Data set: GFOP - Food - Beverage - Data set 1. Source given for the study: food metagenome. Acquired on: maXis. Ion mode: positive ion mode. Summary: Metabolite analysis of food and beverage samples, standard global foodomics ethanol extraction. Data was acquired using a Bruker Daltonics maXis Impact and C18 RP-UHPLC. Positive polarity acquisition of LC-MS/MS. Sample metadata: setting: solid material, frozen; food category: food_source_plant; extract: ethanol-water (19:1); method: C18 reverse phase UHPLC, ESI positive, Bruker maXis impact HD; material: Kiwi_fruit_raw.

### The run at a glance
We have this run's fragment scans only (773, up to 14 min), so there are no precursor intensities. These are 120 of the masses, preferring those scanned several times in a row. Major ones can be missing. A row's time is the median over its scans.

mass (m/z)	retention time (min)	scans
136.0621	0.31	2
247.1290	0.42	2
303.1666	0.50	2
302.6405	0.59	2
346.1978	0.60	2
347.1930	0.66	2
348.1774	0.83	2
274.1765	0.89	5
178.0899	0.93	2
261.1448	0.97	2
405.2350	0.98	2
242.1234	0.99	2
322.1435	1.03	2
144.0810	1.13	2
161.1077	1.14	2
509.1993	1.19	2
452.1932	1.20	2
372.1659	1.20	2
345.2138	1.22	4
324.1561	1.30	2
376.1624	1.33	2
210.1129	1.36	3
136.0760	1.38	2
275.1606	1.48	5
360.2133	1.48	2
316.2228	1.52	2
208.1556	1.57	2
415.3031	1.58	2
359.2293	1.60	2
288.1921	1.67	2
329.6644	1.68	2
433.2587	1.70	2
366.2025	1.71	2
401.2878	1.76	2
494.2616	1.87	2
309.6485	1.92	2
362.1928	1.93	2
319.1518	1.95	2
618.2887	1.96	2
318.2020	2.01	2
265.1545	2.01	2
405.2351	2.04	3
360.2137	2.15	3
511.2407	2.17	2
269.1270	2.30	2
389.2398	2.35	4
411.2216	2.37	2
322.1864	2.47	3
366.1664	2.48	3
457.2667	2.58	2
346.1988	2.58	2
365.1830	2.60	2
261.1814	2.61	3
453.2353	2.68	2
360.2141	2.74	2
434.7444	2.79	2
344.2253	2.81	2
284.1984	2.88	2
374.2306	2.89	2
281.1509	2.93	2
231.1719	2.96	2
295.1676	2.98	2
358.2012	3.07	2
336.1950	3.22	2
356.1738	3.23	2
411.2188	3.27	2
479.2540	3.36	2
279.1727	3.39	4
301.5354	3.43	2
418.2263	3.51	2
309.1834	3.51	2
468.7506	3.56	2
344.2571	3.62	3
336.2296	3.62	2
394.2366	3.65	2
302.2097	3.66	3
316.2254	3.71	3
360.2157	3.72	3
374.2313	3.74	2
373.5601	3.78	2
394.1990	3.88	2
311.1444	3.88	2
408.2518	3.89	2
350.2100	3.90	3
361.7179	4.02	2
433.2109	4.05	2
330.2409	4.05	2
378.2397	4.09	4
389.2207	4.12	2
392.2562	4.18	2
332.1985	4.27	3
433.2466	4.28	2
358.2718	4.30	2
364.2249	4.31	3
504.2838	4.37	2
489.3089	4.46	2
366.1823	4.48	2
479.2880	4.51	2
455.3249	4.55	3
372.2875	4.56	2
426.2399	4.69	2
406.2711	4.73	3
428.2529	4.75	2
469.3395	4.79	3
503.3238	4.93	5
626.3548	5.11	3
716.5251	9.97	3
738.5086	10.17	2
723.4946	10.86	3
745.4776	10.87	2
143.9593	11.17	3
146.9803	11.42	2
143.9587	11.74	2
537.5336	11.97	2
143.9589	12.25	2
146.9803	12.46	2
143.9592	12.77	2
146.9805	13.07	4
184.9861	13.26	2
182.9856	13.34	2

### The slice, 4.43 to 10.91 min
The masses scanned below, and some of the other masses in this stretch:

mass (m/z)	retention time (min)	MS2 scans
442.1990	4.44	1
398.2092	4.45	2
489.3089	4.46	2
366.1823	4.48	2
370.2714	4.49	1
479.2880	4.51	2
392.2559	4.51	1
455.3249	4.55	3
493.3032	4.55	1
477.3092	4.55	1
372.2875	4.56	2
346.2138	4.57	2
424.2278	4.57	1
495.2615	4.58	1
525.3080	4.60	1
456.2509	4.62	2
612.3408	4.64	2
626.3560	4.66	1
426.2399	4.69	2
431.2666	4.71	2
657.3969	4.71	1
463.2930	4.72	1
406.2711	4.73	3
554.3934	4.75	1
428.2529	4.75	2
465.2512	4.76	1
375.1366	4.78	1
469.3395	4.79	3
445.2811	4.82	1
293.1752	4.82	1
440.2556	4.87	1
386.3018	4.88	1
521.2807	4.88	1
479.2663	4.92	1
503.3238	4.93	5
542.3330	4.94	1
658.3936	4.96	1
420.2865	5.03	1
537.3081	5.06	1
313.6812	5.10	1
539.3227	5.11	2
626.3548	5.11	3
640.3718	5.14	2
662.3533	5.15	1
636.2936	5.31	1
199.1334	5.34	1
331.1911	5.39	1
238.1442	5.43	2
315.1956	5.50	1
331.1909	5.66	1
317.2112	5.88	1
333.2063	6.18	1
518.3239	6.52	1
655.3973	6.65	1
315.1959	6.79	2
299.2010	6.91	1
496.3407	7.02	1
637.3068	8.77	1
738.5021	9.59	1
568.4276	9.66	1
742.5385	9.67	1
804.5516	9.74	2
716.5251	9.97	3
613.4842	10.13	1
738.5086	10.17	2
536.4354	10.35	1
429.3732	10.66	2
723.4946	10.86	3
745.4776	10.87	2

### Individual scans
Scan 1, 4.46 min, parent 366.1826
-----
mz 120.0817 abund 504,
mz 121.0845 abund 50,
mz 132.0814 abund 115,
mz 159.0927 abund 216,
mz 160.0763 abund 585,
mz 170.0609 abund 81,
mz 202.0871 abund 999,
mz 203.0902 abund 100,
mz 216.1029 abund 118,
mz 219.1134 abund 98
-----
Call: [M+H]+ of C21H23N3O3; probably COC(=O)C(Cc1c[nH]c2ccccc12)NC(=O)C(N)Cc1ccccc1 or a near isomer. (p = 0.73). Likely class: Carboxylic acids and derivatives.
Assigned peaks:
- 132.0814 = C9H10N+
- 159.0927 = C10H11N2+
- 160.0763 = C10H10NO+
- 170.0609 = C11H8NO+
- 202.0871 = C12H12NO2+
- 216.1029 = C13H14NO2+
- 219.1134 = C12H15N2O2+

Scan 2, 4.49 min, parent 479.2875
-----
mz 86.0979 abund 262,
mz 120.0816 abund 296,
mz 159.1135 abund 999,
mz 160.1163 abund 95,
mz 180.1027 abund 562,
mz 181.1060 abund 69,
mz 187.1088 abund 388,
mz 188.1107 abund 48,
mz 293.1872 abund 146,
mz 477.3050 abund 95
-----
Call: Tentative composition C24H39N4O6+. (p = 0.58).
Candidates for C24H38N4O6 [M+H]+, with the chance of each:
- COC(=O)C(CC(C)C)NC(=O)C(Cc1ccccc1)NC(=O)C(N)CCCCNCC(=O)O (in silico): 11%
- something else: 89%
Assigned peaks:
- 159.1135 = C7H15N2O2+
- 180.1027 = C10H14NO2+
- 187.1088 = C8H15N2O3+
- 293.1872 = C16H25N2O3+

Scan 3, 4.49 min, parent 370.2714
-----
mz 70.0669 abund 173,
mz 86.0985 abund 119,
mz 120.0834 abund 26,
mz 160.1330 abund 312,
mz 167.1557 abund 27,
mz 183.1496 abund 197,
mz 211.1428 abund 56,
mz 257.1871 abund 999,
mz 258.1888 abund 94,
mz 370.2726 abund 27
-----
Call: C19H36N3O4+; most likely C19H35N3O4 as [M+H]+. No structure assigned. (p = 0.99). Likely class: Carboxylic acids and derivatives.
Assigned peaks:
- 160.1330 = C8H18NO2+
- 183.1496 = C10H19N2O+
- 257.1871 = C13H25N2O3+
- 370.2726 = C19H36N3O4+ precursor

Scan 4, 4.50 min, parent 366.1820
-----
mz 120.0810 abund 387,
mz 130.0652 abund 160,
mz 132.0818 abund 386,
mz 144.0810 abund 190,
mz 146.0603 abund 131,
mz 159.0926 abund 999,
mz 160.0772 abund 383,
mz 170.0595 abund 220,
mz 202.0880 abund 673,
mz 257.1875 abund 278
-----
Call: C21H24N3O3+; most likely C21H23N3O3 as [M+H]+. No structure assigned. (p = 0.95). Likely class: Carboxylic acids and derivatives.
Candidates for C21H23N3O3 [M+H]+, with the chance of each:
- COC(=O)C(Cc1ccccc1)NC(=O)C(N)Cc1c[nH]c2ccccc12 (in silico): 15%
- COC(=O)C(Cc1c[nH]c2ccccc12)NC(=O)C(N)Cc1ccccc1: 12%
- something else: 73%
Assigned peaks:
- 130.0652 = C9H8N+
- 132.0818 = C9H10N+
- 144.0810 = C10H10N+
- 146.0603 = C9H8NO+
- 159.0926 = C10H11N2+
- 160.0772 = C10H10NO+
- 202.0880 = C12H12NO2+

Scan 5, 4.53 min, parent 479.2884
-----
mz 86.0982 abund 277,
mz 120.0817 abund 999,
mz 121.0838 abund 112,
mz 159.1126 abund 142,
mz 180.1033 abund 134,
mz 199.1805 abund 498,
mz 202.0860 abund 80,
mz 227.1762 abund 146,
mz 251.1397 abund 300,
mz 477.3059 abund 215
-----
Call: Tentative composition C24H39N4O6+. (p = 0.58).
Assigned peaks:
- 159.1126 = C7H15N2O2+
- 180.1033 = C10H14NO2+
- 199.1805 = C11H23N2O+
- 202.0860 = C12H12NO2+
- 227.1762 = C12H23N2O2+
- 251.1397 = C13H19N2O3+

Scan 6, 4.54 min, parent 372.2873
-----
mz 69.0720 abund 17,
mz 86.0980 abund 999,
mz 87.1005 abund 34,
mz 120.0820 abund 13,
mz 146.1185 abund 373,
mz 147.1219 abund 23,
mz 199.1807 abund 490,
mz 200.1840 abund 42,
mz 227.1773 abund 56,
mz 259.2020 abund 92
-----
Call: C19H38N3O4+; most likely C19H37N3O4 as [M+H]+. No structure assigned. Much of the strong signal is not assigned to this ion.

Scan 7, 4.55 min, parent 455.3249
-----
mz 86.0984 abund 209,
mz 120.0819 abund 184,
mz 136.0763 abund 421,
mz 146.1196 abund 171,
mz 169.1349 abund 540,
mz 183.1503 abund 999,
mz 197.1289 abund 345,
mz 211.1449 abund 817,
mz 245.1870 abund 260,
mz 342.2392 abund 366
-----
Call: C23H43N4O5+; most likely C23H42N4O5 as [M+H]+. No structure assigned. (p = 0.78).
Assigned peaks:
- 169.1349 = C9H17N2O+
- 183.1503 = C10H19N2O+
- 197.1289 = C10H17N2O2+
- 211.1449 = C11H19N2O2+
- 245.1870 = C12H25N2O3+
- 342.2392 = C17H32N3O4+

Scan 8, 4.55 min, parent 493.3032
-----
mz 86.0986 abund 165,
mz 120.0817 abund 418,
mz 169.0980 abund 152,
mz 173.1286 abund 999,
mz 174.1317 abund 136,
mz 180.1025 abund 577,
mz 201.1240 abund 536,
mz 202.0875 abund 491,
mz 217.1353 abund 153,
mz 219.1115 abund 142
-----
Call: Not annotated.

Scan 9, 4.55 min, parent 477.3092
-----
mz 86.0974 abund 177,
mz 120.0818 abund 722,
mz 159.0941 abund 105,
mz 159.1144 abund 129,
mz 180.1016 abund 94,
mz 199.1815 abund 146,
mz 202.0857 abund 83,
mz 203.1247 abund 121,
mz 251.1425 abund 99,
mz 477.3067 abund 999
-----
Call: Appears at about the same time as scan 7, and together they fit one molecule, C23H42N4O5, as [M+H]+ there and [M+Na]+ here. Going by this scan only: By mass alone: 86.0974 C5H12N+.

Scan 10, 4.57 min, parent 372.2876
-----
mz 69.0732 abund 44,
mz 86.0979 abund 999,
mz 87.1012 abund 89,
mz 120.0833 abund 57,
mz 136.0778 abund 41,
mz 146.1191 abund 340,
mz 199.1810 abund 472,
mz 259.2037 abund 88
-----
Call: The ion is C19H38N3O4+. A better scan would help confirm this.

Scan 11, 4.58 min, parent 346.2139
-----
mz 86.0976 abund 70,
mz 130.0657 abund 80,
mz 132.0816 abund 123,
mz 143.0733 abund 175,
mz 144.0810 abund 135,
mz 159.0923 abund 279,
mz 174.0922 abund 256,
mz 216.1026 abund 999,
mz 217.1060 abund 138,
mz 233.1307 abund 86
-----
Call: Tentatively CCOC(=O)C(Cc1c[nH]c2ccccc12)NC(=O)C(N)CC(C)C or a related isomer (C19H27N3O3, [M+H]+). (p = 0.64). Likely class: Carboxylic acids and derivatives.
Assigned peaks:
- 86.0976 = C5H12N+
- 130.0657 = C9H8N+
- 132.0816 = C9H10N+
- 143.0733 = C10H9N+•
- 144.0810 = C10H10N+
- 159.0923 = C10H11N2+
- 174.0922 = C11H12NO+
- 216.1026 = C13H14NO2+
- 233.1307 = C13H17N2O2+

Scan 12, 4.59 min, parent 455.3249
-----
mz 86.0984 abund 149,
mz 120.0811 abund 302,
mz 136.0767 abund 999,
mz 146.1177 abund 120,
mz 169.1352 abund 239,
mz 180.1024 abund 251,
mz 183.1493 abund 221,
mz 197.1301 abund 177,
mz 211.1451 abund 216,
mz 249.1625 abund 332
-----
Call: C23H43N4O5+; most likely C23H42N4O5 as [M+H]+. No structure assigned. A better scan would help confirm this. (p = 0.76).
Assigned peaks:
- 146.1177 = C7H16NO2+
- 169.1352 = C9H17N2O+
- 180.1024 = C10H14NO2+
- 183.1493 = C10H19N2O+
- 197.1301 = C10H17N2O2+
- 211.1451 = C11H19N2O2+

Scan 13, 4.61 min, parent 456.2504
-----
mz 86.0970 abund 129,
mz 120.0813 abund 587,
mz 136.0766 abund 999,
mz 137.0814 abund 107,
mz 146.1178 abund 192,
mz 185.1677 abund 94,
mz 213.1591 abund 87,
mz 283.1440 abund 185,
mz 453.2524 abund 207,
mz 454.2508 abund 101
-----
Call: C25H34N3O5+; most likely C25H33N3O5 as [M+H]+. No structure assigned. (p = 0.95).
Candidates for C25H33N3O5 [M+H]+, with the chance of each:
- COC(=O)C(CC(C)C)NC(=O)C(Cc1ccccc1)NC(=O)C(N)Cc1ccc(O)cc1 (in silico): 12%
- CCC(C)C(NC(=O)C(Cc1ccccc1)NC(=O)C(N)Cc1ccc(O)cc1)C(=O)OC (in silico): 3%
- something else: 85%
Assigned peaks:
- 86.0970 = C5H12N+
- 146.1178 = C7H16NO2+
- 283.1440 = C17H19N2O2+

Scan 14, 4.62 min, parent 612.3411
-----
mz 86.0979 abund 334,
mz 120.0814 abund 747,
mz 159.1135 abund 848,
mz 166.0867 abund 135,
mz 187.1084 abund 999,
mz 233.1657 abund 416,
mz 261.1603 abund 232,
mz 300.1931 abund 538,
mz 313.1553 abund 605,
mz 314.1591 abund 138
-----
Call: C32H46N5O7+; most likely C32H45N5O7 as [M+H]+. No structure assigned. (p = 1.00). Likely class: Carboxylic acids and derivatives.
Assigned peaks:
- 159.1135 = C7H15N2O2+
- 166.0867 = C9H12NO2+
- 187.1084 = C8H15N2O3+
- 233.1657 = C14H21N2O+
- 261.1603 = C15H21N2O2+
- 300.1931 = C14H26N3O4+
- 313.1553 = C18H21N2O3+

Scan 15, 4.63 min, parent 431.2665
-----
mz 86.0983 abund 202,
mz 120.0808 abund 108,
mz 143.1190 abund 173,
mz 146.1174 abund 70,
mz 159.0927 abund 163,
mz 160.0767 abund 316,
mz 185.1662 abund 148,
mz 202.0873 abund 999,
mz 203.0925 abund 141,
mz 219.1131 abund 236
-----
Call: C23H35N4O4+; most likely C23H34N4O4 as [M+H]+. No structure assigned. (p = 0.93). Likely class: Carboxylic acids and derivatives.
Candidates for C23H34N4O4 [M+H]+, with the chance of each:
- COC(=O)C(Cc1c[nH]c2ccccc12)NC(=O)C(CC(C)C)NC(=O)C(N)C(C)C: 23%
- COC(=O)C(Cc1c[nH]c2ccccc12)NC(=O)C(NC(=O)C(N)CC(C)C)C(C)C (in silico): 9%
- something else: 68%
Assigned peaks:
- 143.1190 = C7H15N2O+
- 146.1174 = C7H16NO2+
- 159.0927 = C10H11N2+
- 160.0767 = C10H10NO+
- 185.1662 = C10H21N2O+
- 202.0873 = C12H12NO2+
- 219.1131 = C12H15N2O2+

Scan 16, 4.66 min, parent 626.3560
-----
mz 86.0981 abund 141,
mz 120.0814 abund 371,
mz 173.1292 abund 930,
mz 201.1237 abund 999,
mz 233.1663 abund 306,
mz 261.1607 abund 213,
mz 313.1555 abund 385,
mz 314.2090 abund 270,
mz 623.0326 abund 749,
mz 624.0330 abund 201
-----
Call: Tentative composition C33H48N5O7+. (p = 0.82). Likely class: Carboxylic acids and derivatives.
Assigned peaks:
- 173.1292 = C8H17N2O2+
- 201.1237 = C9H17N2O3+
- 233.1663 = C14H21N2O+
- 261.1607 = C15H21N2O2+
- 313.1555 = C18H21N2O3+
- 314.2090 = C15H28N3O4+

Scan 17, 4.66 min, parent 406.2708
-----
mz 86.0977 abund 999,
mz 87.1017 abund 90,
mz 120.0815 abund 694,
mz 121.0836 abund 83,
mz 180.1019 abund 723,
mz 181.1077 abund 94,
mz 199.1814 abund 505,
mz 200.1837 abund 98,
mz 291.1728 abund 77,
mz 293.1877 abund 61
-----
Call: C22H36N3O4+; most likely C22H35N3O4 as [M+H]+. No structure assigned. (p = 0.97). Likely class: Polypeptides.
Candidates for C22H35N3O4 [M+H]+, with the chance of each:
- COC(=O)C(Cc1ccccc1)NC(=O)C(CC(C)C)NC(=O)C(N)CC(C)C (in silico): 19%
- something else: 81%
Assigned peaks:
- 86.0977 = C5H12N+
- 180.1019 = C10H14NO2+
- 199.1814 = C11H23N2O+
- 291.1728 = C16H23N2O3+
- 293.1877 = C16H25N2O3+

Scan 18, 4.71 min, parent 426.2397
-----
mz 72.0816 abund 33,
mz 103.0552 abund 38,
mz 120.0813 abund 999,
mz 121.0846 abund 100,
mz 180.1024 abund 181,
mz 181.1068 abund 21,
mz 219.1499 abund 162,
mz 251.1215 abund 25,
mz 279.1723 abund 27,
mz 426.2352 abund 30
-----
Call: C24H32N3O4+; most likely C24H31N3O4 as [M+H]+. No structure assigned. (p = 0.98). Likely class: Polypeptides.
Candidates for C24H31N3O4 [M+H]+, with the chance of each:
- COC(=O)C(Cc1ccccc1)NC(=O)C(NC(=O)C(N)Cc1ccccc1)C(C)C (in silico): 15%
- something else: 85%
Assigned peaks:
- 180.1024 = C10H14NO2+
- 219.1499 = C13H19N2O+

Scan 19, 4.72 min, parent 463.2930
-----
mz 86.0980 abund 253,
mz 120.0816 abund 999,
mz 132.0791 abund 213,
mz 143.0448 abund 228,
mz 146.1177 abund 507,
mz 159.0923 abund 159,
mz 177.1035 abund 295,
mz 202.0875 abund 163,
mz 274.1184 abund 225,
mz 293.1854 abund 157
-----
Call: Tentative composition C24H39N4O5+. (p = 0.58).
Assigned peaks:
- 143.0448 = C5H7N2O3+
- 146.1177 = C7H16NO2+
- 159.0923 = C10H11N2+
- 177.1035 = C10H13N2O+
- 202.0875 = C12H12NO2+
- 274.1184 = C14H16N3O3+
- 293.1854 = C16H25N2O3+

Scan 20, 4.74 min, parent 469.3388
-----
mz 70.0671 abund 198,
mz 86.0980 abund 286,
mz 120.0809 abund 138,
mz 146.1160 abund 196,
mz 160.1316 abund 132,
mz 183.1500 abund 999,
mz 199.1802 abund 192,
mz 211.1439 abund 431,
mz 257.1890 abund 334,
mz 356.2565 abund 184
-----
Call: Tentative composition C24H45N4O5+. (p = 0.61).
Candidates for C24H44N4O5 [M+H]+, with the chance of each:
- CCC(C)C(NC(=O)C(CC(C)C)NC(=O)C1CCCN1)C(=O)NC(CC(C)C)C(=O)OC: 19%
- something else: 81%
Assigned peaks:
- 183.1500 = C10H19N2O+
- 199.1802 = C11H23N2O+
- 211.1439 = C11H19N2O2+
- 257.1890 = C16H23N3+•
- 356.2565 = C18H34N3O4+

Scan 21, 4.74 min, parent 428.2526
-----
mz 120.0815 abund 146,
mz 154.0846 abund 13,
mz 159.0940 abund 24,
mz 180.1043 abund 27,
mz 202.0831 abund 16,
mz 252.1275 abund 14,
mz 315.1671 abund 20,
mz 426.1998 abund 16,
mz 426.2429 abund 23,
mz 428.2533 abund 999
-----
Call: Appears at about the same time as scan 17, and the two masses fit one molecule, C22H35N3O4, as [M+H]+ there and [M+Na]+ here. That would make the ion C22H35N3NaO4+.
Assigned peaks:
- 154.0846 = C6H13NNaO2+
- 202.0831 = C7H12N3O4+
- 428.2533 = C22H35N3NaO4+ precursor

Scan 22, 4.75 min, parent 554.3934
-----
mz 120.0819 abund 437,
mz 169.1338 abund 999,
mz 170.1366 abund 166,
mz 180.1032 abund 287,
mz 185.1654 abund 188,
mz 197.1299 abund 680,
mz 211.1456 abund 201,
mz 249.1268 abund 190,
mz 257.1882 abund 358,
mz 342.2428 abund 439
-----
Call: No confident match or formula.

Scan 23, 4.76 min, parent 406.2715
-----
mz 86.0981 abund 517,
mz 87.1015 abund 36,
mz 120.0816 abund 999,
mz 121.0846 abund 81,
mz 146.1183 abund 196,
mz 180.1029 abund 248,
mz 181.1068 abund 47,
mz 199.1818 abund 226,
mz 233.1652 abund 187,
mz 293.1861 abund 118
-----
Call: C22H36N3O4+; most likely C22H35N3O4 as [M+H]+. No structure assigned. (p = 0.97). Likely class: Polypeptides.
Candidates for C22H35N3O4 [M+H]+, with the chance of each:
- COC(=O)C(Cc1ccccc1)NC(=O)C(CC(C)C)NC(=O)C(N)CC(C)C (in silico): 19%
- something else: 81%
Assigned peaks:
- 146.1183 = C7H16NO2+
- 180.1029 = C10H14NO2+
- 199.1818 = C11H23N2O+
- 233.1652 = C14H21N2O+
- 293.1861 = C16H25N2O3+

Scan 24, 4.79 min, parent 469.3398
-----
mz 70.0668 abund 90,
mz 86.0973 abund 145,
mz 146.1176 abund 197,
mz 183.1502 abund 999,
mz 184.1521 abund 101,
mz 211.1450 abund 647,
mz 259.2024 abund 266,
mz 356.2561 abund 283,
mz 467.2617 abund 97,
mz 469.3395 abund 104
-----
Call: C24H45N4O5+; most likely C24H44N4O5 as [M+H]+. No structure assigned. (p = 0.97). Likely class: Polypeptides.
Candidates for C24H44N4O5 [M+H]+, with the chance of each:
- CCC(C)C(NC(=O)C(CC(C)C)NC(=O)C1CCCN1)C(=O)NC(CC(C)C)C(=O)OC: 10%
- COC(=O)C(CC(C)C)NC(=O)C(CC(C)C)NC(=O)C1CCCN1C(=O)C(N)CC(C)C (in silico): 9%
- something else: 81%
Assigned peaks:
- 86.0973 = C5H12N+
- 146.1176 = C7H16NO2+
- 183.1502 = C10H19N2O+
- 211.1450 = C11H19N2O2+
- 259.2024 = C13H27N2O3+
- 356.2561 = C18H34N3O4+
- 469.3395 = C24H45N4O5+ precursor

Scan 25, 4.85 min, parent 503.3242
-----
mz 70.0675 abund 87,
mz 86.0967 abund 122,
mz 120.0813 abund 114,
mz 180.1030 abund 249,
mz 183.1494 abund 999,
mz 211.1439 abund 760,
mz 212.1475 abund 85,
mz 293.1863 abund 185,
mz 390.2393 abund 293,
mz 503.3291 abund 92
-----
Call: C27H43N4O5+; most likely C27H42N4O5 as [M+H]+. No structure assigned. (p = 0.97). Likely class: Polypeptides.
Candidates for C27H42N4O5 [M+H]+, with the chance of each:
- COC(=O)C(Cc1ccccc1)NC(=O)C(CC(C)C)NC(=O)C1CCCN1C(=O)C(N)CC(C)C (in silico): 11%
- CCC(C)C(N)C(=O)N1CCCC1C(=O)NC(CC(C)C)C(=O)NC(Cc1ccccc1)C(=O)OC (in silico): 3%
- something else: 86%
Assigned peaks:
- 86.0967 = C5H12N+
- 180.1030 = C10H14NO2+
- 183.1494 = C10H19N2O+
- 211.1439 = C11H19N2O2+
- 293.1863 = C16H25N2O3+
- 390.2393 = C21H32N3O4+
- 503.3291 = C27H43N4O5+ precursor

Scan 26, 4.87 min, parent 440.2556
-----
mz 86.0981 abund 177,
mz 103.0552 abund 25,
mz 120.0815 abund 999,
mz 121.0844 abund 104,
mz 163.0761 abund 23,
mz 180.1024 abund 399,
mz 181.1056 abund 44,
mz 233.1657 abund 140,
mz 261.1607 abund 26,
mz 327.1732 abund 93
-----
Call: Tentatively COC(=O)C(Cc1ccccc1)NC(=O)C(CC(C)C)NC(=O)C(N)Cc1ccccc1 or a related isomer (C25H33N3O4, [M+H]+). (p = 0.52).
Candidates for C25H33N3O4 [M+H]+, with the chance of each:
- COC(=O)C(Cc1ccccc1)NC(=O)C(CC(C)C)NC(=O)C(N)Cc1ccccc1: 24%
- COC(=O)C(Cc1ccccc1)NC(=O)C(Cc1ccccc1)NC(=O)C(N)CC(C)C (in silico): 6%
- something else: 70%
Assigned peaks:
- 180.1024 = C10H14NO2+
- 233.1657 = C14H21N2O+
- 327.1732 = C19H23N2O3+

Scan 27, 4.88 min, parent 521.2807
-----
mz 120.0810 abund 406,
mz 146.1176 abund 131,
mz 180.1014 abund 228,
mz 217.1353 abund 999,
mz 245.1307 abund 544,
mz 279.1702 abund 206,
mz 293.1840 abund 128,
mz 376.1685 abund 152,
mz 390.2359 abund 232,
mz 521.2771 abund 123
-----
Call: Unassigned.

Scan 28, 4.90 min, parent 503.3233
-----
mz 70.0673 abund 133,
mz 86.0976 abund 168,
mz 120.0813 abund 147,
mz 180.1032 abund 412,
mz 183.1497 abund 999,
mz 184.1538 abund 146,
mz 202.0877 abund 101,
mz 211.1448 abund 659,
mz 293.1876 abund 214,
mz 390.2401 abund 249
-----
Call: C27H43N4O5+; most likely C27H42N4O5 as [M+H]+. No structure assigned. (p = 0.96). Likely class: Polypeptides.
Candidates for C27H42N4O5 [M+H]+, with the chance of each:
- COC(=O)C(Cc1ccccc1)NC(=O)C(CC(C)C)NC(=O)C1CCCN1C(=O)C(N)CC(C)C (in silico): 11%
- CCC(C)C(N)C(=O)N1CCCC1C(=O)NC(CC(C)C)C(=O)NC(Cc1ccccc1)C(=O)OC (in silico): 3%
- something else: 86%
Assigned peaks:
- 86.0976 = C5H12N+
- 180.1032 = C10H14NO2+
- 183.1497 = C10H19N2O+
- 202.0877 = C12H12NO2+
- 211.1448 = C11H19N2O2+
- 293.1876 = C16H25N2O3+
- 390.2401 = C21H32N3O4+

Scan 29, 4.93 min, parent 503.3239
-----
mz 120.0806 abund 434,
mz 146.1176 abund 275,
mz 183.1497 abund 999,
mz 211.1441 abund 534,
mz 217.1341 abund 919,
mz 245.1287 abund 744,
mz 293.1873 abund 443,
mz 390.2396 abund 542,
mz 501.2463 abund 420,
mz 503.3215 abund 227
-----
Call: C27H43N4O5+; most likely C27H42N4O5 as [M+H]+. No structure assigned. (p = 0.96). Likely class: Polypeptides.
Assigned peaks:
- 146.1176 = C7H16NO2+
- 183.1497 = C10H19N2O+
- 211.1441 = C11H19N2O2+
- 217.1341 = C13H17N2O+
- 245.1287 = C14H17N2O2+
- 293.1873 = C16H25N2O3+
- 390.2396 = C21H32N3O4+
- 503.3215 = C27H43N4O5+ precursor

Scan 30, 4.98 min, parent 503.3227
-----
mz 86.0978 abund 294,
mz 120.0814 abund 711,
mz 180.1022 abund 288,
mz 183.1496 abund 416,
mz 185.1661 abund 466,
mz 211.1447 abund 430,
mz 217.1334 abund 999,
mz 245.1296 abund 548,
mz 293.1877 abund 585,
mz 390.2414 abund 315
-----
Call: C27H43N4O5+; most likely C27H42N4O5 as [M+H]+. No structure assigned. (p = 0.96). Likely class: Polypeptides.
Assigned peaks:
- 180.1022 = C10H14NO2+
- 183.1496 = C10H19N2O+
- 185.1661 = C10H21N2O+
- 211.1447 = C11H19N2O2+
- 217.1334 = C13H17N2O+
- 245.1296 = C14H17N2O2+
- 293.1877 = C16H25N2O3+
- 390.2414 = C21H32N3O4+

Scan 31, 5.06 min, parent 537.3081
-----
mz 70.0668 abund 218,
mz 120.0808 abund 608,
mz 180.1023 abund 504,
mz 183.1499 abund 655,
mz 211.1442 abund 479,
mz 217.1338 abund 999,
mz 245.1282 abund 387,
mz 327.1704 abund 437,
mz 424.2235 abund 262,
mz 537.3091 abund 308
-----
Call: Not annotated.

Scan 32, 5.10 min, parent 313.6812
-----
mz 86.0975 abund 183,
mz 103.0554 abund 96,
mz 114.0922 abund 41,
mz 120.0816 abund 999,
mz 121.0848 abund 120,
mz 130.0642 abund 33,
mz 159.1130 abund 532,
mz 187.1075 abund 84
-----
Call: By mass alone: 103.0554 C8H7+, 86.0975 C5H12N+.

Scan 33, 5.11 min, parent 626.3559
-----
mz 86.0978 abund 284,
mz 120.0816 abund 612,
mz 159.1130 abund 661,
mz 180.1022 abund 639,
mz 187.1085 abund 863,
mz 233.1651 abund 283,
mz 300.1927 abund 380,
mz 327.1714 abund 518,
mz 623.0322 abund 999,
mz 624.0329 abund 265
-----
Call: Tentative composition C32H52NO11+. A better scan would help confirm this. Much of the strong signal is not assigned to this ion.

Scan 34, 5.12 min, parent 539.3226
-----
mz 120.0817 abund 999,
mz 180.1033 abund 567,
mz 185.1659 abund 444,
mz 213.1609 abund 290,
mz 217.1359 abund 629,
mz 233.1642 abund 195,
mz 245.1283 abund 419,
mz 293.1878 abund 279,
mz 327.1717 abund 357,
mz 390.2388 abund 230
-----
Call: C30H43N4O5+; most likely C30H42N4O5 as [M+H]+. No structure assigned. (p = 0.94). Likely class: Polypeptides.
Assigned peaks:
- 180.1033 = C10H14NO2+
- 185.1659 = C10H21N2O+
- 213.1609 = C11H21N2O2+
- 233.1642 = C14H21N2O+
- 245.1283 = C14H17N2O2+
- 293.1878 = C16H25N2O3+
- 327.1717 = C19H23N2O3+
- 390.2388 = C21H32N3O4+

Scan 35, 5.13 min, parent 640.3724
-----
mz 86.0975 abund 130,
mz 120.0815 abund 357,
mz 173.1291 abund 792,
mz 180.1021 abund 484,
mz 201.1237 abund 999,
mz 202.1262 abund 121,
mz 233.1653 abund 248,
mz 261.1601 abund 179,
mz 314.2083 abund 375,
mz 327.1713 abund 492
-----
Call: By mass alone: 86.0975 C5H12N+.

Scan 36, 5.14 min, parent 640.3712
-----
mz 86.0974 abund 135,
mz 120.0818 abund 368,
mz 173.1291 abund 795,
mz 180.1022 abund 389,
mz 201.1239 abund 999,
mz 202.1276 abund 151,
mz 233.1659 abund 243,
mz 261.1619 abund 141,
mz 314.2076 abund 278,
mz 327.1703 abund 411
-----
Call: By mass alone: 86.0974 C5H12N+.

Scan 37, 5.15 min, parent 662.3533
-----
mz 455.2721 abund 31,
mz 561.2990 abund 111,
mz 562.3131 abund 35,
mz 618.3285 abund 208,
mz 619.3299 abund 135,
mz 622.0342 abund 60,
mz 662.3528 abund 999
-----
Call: Tentative composition C34H49N5NaO7+. (p = 0.51).
Assigned peaks:
- 562.3131 = C32H45NNaO6+
- 662.3528 = C34H49N5NaO7+ precursor

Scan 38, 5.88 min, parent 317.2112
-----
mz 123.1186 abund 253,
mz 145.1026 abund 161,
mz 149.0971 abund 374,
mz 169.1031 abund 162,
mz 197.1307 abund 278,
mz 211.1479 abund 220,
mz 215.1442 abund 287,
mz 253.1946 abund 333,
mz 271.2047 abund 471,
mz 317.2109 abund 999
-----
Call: The ion is C20H29O3+.

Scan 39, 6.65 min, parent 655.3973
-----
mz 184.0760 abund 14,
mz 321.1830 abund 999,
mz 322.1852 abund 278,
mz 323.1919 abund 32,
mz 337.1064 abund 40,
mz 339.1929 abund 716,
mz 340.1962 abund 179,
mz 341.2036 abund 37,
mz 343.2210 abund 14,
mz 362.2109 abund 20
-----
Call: Tentative composition C40H56NaO6+. (p = 0.75).
Assigned peaks:
- 321.1830 = C20H26NaO2+
- 339.1929 = C20H28NaO3+

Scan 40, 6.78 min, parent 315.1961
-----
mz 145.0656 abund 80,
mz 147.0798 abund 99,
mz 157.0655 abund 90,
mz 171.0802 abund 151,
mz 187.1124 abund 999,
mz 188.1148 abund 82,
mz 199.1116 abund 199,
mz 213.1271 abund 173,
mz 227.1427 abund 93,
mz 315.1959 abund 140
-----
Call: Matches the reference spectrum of 1,4a-dimethyl-9-oxo-7-propan-2-yl-3,4,10,10a-tetrahydro-2H-phenanthrene-1-carboxylic acid. Formula C20H26O3, ion [M+H]+, structure CC(C)c1ccc2c(c1)C(=O)CC1C(C)(C(=O)O)CCCC21C. (Prenol lipids).
Assigned peaks:
- 145.0656 = C10H9O+
- 157.0655 = C11H9O+
- 171.0802 = C12H11O+
- 187.1124 = C13H15O+
- 199.1116 = C14H15O+
- 213.1271 = C15H17O+
- 227.1427 = C16H19O+
- 315.1959 = C20H27O3+ precursor

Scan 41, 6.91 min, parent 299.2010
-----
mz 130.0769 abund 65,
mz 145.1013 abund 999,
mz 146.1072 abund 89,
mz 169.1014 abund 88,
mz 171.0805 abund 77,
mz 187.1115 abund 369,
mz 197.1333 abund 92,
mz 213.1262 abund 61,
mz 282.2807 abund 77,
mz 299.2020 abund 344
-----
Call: The ion is C20H27O2+. (p = 1.00).
Assigned peaks:
- 145.1013 = C11H13+
- 169.1014 = C13H13+
- 171.0805 = C12H11O+
- 187.1115 = C13H15O+
- 197.1333 = C15H17+
- 299.2020 = C20H27O2+ precursor

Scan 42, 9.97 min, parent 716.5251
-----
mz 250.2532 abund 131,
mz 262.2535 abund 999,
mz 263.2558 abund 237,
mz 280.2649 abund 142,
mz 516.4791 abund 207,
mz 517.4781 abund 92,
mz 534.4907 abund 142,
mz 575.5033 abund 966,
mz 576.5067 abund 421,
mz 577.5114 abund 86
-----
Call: Lipid: PE 34:2 (C39H74NO8P, [M+H]+).
Assigned peaks:
- 250.2532 = C17H32N+
- 262.2535 = C18H32N+
- 280.2649 = C18H34NO+
- 516.4791 = C34H62NO2+
- 534.4907 = C34H64NO3+
- 575.5033 = C37H67O4+

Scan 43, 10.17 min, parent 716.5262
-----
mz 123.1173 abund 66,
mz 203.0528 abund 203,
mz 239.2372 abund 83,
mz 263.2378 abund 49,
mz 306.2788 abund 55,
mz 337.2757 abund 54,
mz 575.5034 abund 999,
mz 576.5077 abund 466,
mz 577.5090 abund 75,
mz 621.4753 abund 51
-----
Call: Fragments are those of a phosphatidylethanolamine. Mass fits PE 34:2, C39H74NO8P, as [M+H]+. Sum composition; the individual chains are not resolved.
Assigned peaks:
- 123.1173 = C9H15+
- 239.2372 = C16H31O+
- 263.2378 = C18H31O+
- 306.2788 = C20H36NO+
- 337.2757 = C21H37O3+
- 575.5034 = C37H67O4+

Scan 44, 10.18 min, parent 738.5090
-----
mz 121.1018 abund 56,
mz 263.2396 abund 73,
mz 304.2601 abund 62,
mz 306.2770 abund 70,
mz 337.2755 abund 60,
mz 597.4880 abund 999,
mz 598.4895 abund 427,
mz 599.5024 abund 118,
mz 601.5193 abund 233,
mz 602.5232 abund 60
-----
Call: Fragments are those of a phosphatidylethanolamine. Mass fits PE 36:5, C41H72NO8P, as [M+H]+.
Assigned peaks:
- 121.1018 = C9H13+
- 263.2396 = C18H31O+
- 337.2755 = C21H37O3+
- 599.5024 = C39H67O4+
- 601.5193 = C39H69O4+

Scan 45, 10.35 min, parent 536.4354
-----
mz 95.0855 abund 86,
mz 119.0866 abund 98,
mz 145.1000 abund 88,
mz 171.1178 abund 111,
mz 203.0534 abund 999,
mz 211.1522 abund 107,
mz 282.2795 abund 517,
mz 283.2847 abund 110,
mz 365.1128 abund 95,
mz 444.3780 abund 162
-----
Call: By mass alone: 171.1178 C13H15+, 119.0866 C9H11+, 95.0855 C7H11+.

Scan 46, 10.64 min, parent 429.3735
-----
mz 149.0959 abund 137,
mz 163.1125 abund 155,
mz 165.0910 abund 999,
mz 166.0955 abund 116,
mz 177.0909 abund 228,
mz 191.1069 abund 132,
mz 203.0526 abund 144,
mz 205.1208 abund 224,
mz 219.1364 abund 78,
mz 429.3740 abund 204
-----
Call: The ion is C29H49O2+. (p = 0.98). Likely class: Prenol lipids.
Candidates for C29H48O2 [M+H]+, with the chance of each:
- Cc1c(C)c2c(c(C)c1O)CCC(C)(C=CCC(C)CCCC(C)CCCC(C)C)O2: 26%
- something else: 74%
Assigned peaks:
- 149.0959 = C10H13O+
- 163.1125 = C11H15O+
- 165.0910 = C10H13O2+
- 177.0909 = C11H13O2+
- 191.1069 = C12H15O2+
- 429.3740 = C29H49O2+ precursor

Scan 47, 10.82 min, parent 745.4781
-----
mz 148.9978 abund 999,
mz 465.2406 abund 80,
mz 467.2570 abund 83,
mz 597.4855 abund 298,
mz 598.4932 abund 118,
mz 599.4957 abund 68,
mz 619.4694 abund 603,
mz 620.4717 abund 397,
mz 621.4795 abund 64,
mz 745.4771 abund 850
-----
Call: C41H71NaO8P+; most likely C41H71O8P as [M+Na]+. No structure assigned. (p = 0.95). Likely class: Glycerophospholipids.
Assigned peaks:
- 148.9978 = C2H7NaO4P+
- 745.4771 = C41H71NaO8P+ precursor

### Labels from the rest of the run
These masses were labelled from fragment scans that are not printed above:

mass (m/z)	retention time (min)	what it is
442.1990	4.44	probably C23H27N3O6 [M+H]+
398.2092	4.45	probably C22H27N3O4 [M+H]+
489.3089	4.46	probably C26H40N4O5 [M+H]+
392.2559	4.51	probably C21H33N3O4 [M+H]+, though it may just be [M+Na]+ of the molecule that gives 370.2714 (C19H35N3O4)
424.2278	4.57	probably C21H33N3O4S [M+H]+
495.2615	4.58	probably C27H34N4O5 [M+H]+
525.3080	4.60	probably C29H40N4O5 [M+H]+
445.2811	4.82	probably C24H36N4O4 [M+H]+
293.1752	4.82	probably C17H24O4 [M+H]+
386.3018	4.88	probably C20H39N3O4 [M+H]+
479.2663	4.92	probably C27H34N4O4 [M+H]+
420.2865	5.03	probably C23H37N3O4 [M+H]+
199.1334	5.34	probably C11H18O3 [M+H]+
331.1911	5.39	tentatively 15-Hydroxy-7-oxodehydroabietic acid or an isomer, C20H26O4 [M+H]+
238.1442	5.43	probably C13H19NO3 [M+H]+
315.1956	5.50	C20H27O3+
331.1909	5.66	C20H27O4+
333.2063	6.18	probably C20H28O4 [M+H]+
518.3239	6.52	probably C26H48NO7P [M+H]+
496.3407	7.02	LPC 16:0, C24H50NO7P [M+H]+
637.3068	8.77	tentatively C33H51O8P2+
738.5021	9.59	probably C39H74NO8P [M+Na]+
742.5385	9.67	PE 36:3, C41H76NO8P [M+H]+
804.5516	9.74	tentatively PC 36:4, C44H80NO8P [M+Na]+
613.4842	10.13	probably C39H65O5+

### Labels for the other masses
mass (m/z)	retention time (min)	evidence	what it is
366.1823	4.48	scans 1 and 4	likely COC(=O)C(Cc1c[nH]c2ccccc12)NC(=O)C(N)Cc1ccccc1 or an isomer, C21H23N3O3 [M+H]+
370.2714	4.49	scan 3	probably C19H35N3O4 [M+H]+
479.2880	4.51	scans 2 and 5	tentatively C24H39N4O6+
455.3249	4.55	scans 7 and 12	probably C23H42N4O5 [M+H]+
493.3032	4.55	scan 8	unknown
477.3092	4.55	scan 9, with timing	probably [M+Na]+ of the molecule that gives 455.3249 (C23H42N4O5)
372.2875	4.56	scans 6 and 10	probably C19H37N3O4 [M+H]+ (the spectrum may be mixed)
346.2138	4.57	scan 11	tentatively CCOC(=O)C(Cc1c[nH]c2ccccc12)NC(=O)C(N)CC(C)C or an isomer, C19H27N3O3 [M+H]+
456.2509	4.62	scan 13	probably C25H33N3O5 [M+H]+
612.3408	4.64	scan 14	probably C32H45N5O7 [M+H]+
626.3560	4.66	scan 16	tentatively C33H48N5O7+
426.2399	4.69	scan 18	probably C24H31N3O4 [M+H]+
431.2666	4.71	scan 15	probably C23H34N4O4 [M+H]+
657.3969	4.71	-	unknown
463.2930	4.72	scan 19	tentatively C24H39N4O5+
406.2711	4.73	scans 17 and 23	probably C22H35N3O4 [M+H]+
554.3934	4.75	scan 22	unknown
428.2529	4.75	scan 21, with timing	probably [M+Na]+ of the molecule that gives 406.2711 (C22H35N3O4)
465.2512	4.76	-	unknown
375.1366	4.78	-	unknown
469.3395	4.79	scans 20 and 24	probably C24H44N4O5 [M+H]+
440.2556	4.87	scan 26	tentatively COC(=O)C(Cc1ccccc1)NC(=O)C(CC(C)C)NC(=O)C(N)Cc1ccccc1 or an isomer, C25H33N3O4 [M+H]+
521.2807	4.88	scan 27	unknown
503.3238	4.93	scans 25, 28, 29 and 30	probably C27H42N4O5 [M+H]+
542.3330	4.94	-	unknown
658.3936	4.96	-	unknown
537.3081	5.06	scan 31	unknown
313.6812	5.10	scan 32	unknown
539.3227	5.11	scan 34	probably C30H42N4O5 [M+H]+
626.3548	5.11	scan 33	tentatively C32H52NO11+ (the spectrum may be mixed)
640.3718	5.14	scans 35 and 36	unknown
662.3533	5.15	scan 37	tentatively C34H49N5NaO7+
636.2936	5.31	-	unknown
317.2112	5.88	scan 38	probably C20H29O3+
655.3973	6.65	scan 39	tentatively C40H56NaO6+
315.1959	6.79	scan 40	putatively 1,4a-dimethyl-9-oxo-7-propan-2-yl-3,4,10,10a-tetrahydro-2H-phenanthrene-1-carboxylic acid, C20H26O3 [M+H]+
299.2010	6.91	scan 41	C20H27O2+
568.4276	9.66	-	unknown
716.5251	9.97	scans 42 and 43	PE 34:2, C39H74NO8P [M+H]+
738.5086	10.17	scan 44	PE 36:5, C41H72NO8P [M+H]+
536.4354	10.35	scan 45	unknown
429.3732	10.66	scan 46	C29H49O2+
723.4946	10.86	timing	probably [M+H]+ of the molecule that gives 745.4776 (C41H71O8P)
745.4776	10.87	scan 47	probably C41H71O8P [M+Na]+

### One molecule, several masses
- At 4.55 min, 2 masses probably come from one molecule, C23H42N4O5: 455.3249 [M+H]+ and 477.3092 [M+Na]+.
- At 4.73 min, 2 masses probably come from one molecule, C22H35N3O4: 406.2711 [M+H]+ and 428.2529 [M+Na]+.
- At 10.87 min, 2 masses probably come from one molecule, C41H71O8P: 745.4776 [M+Na]+ and 723.4946 [M+H]+.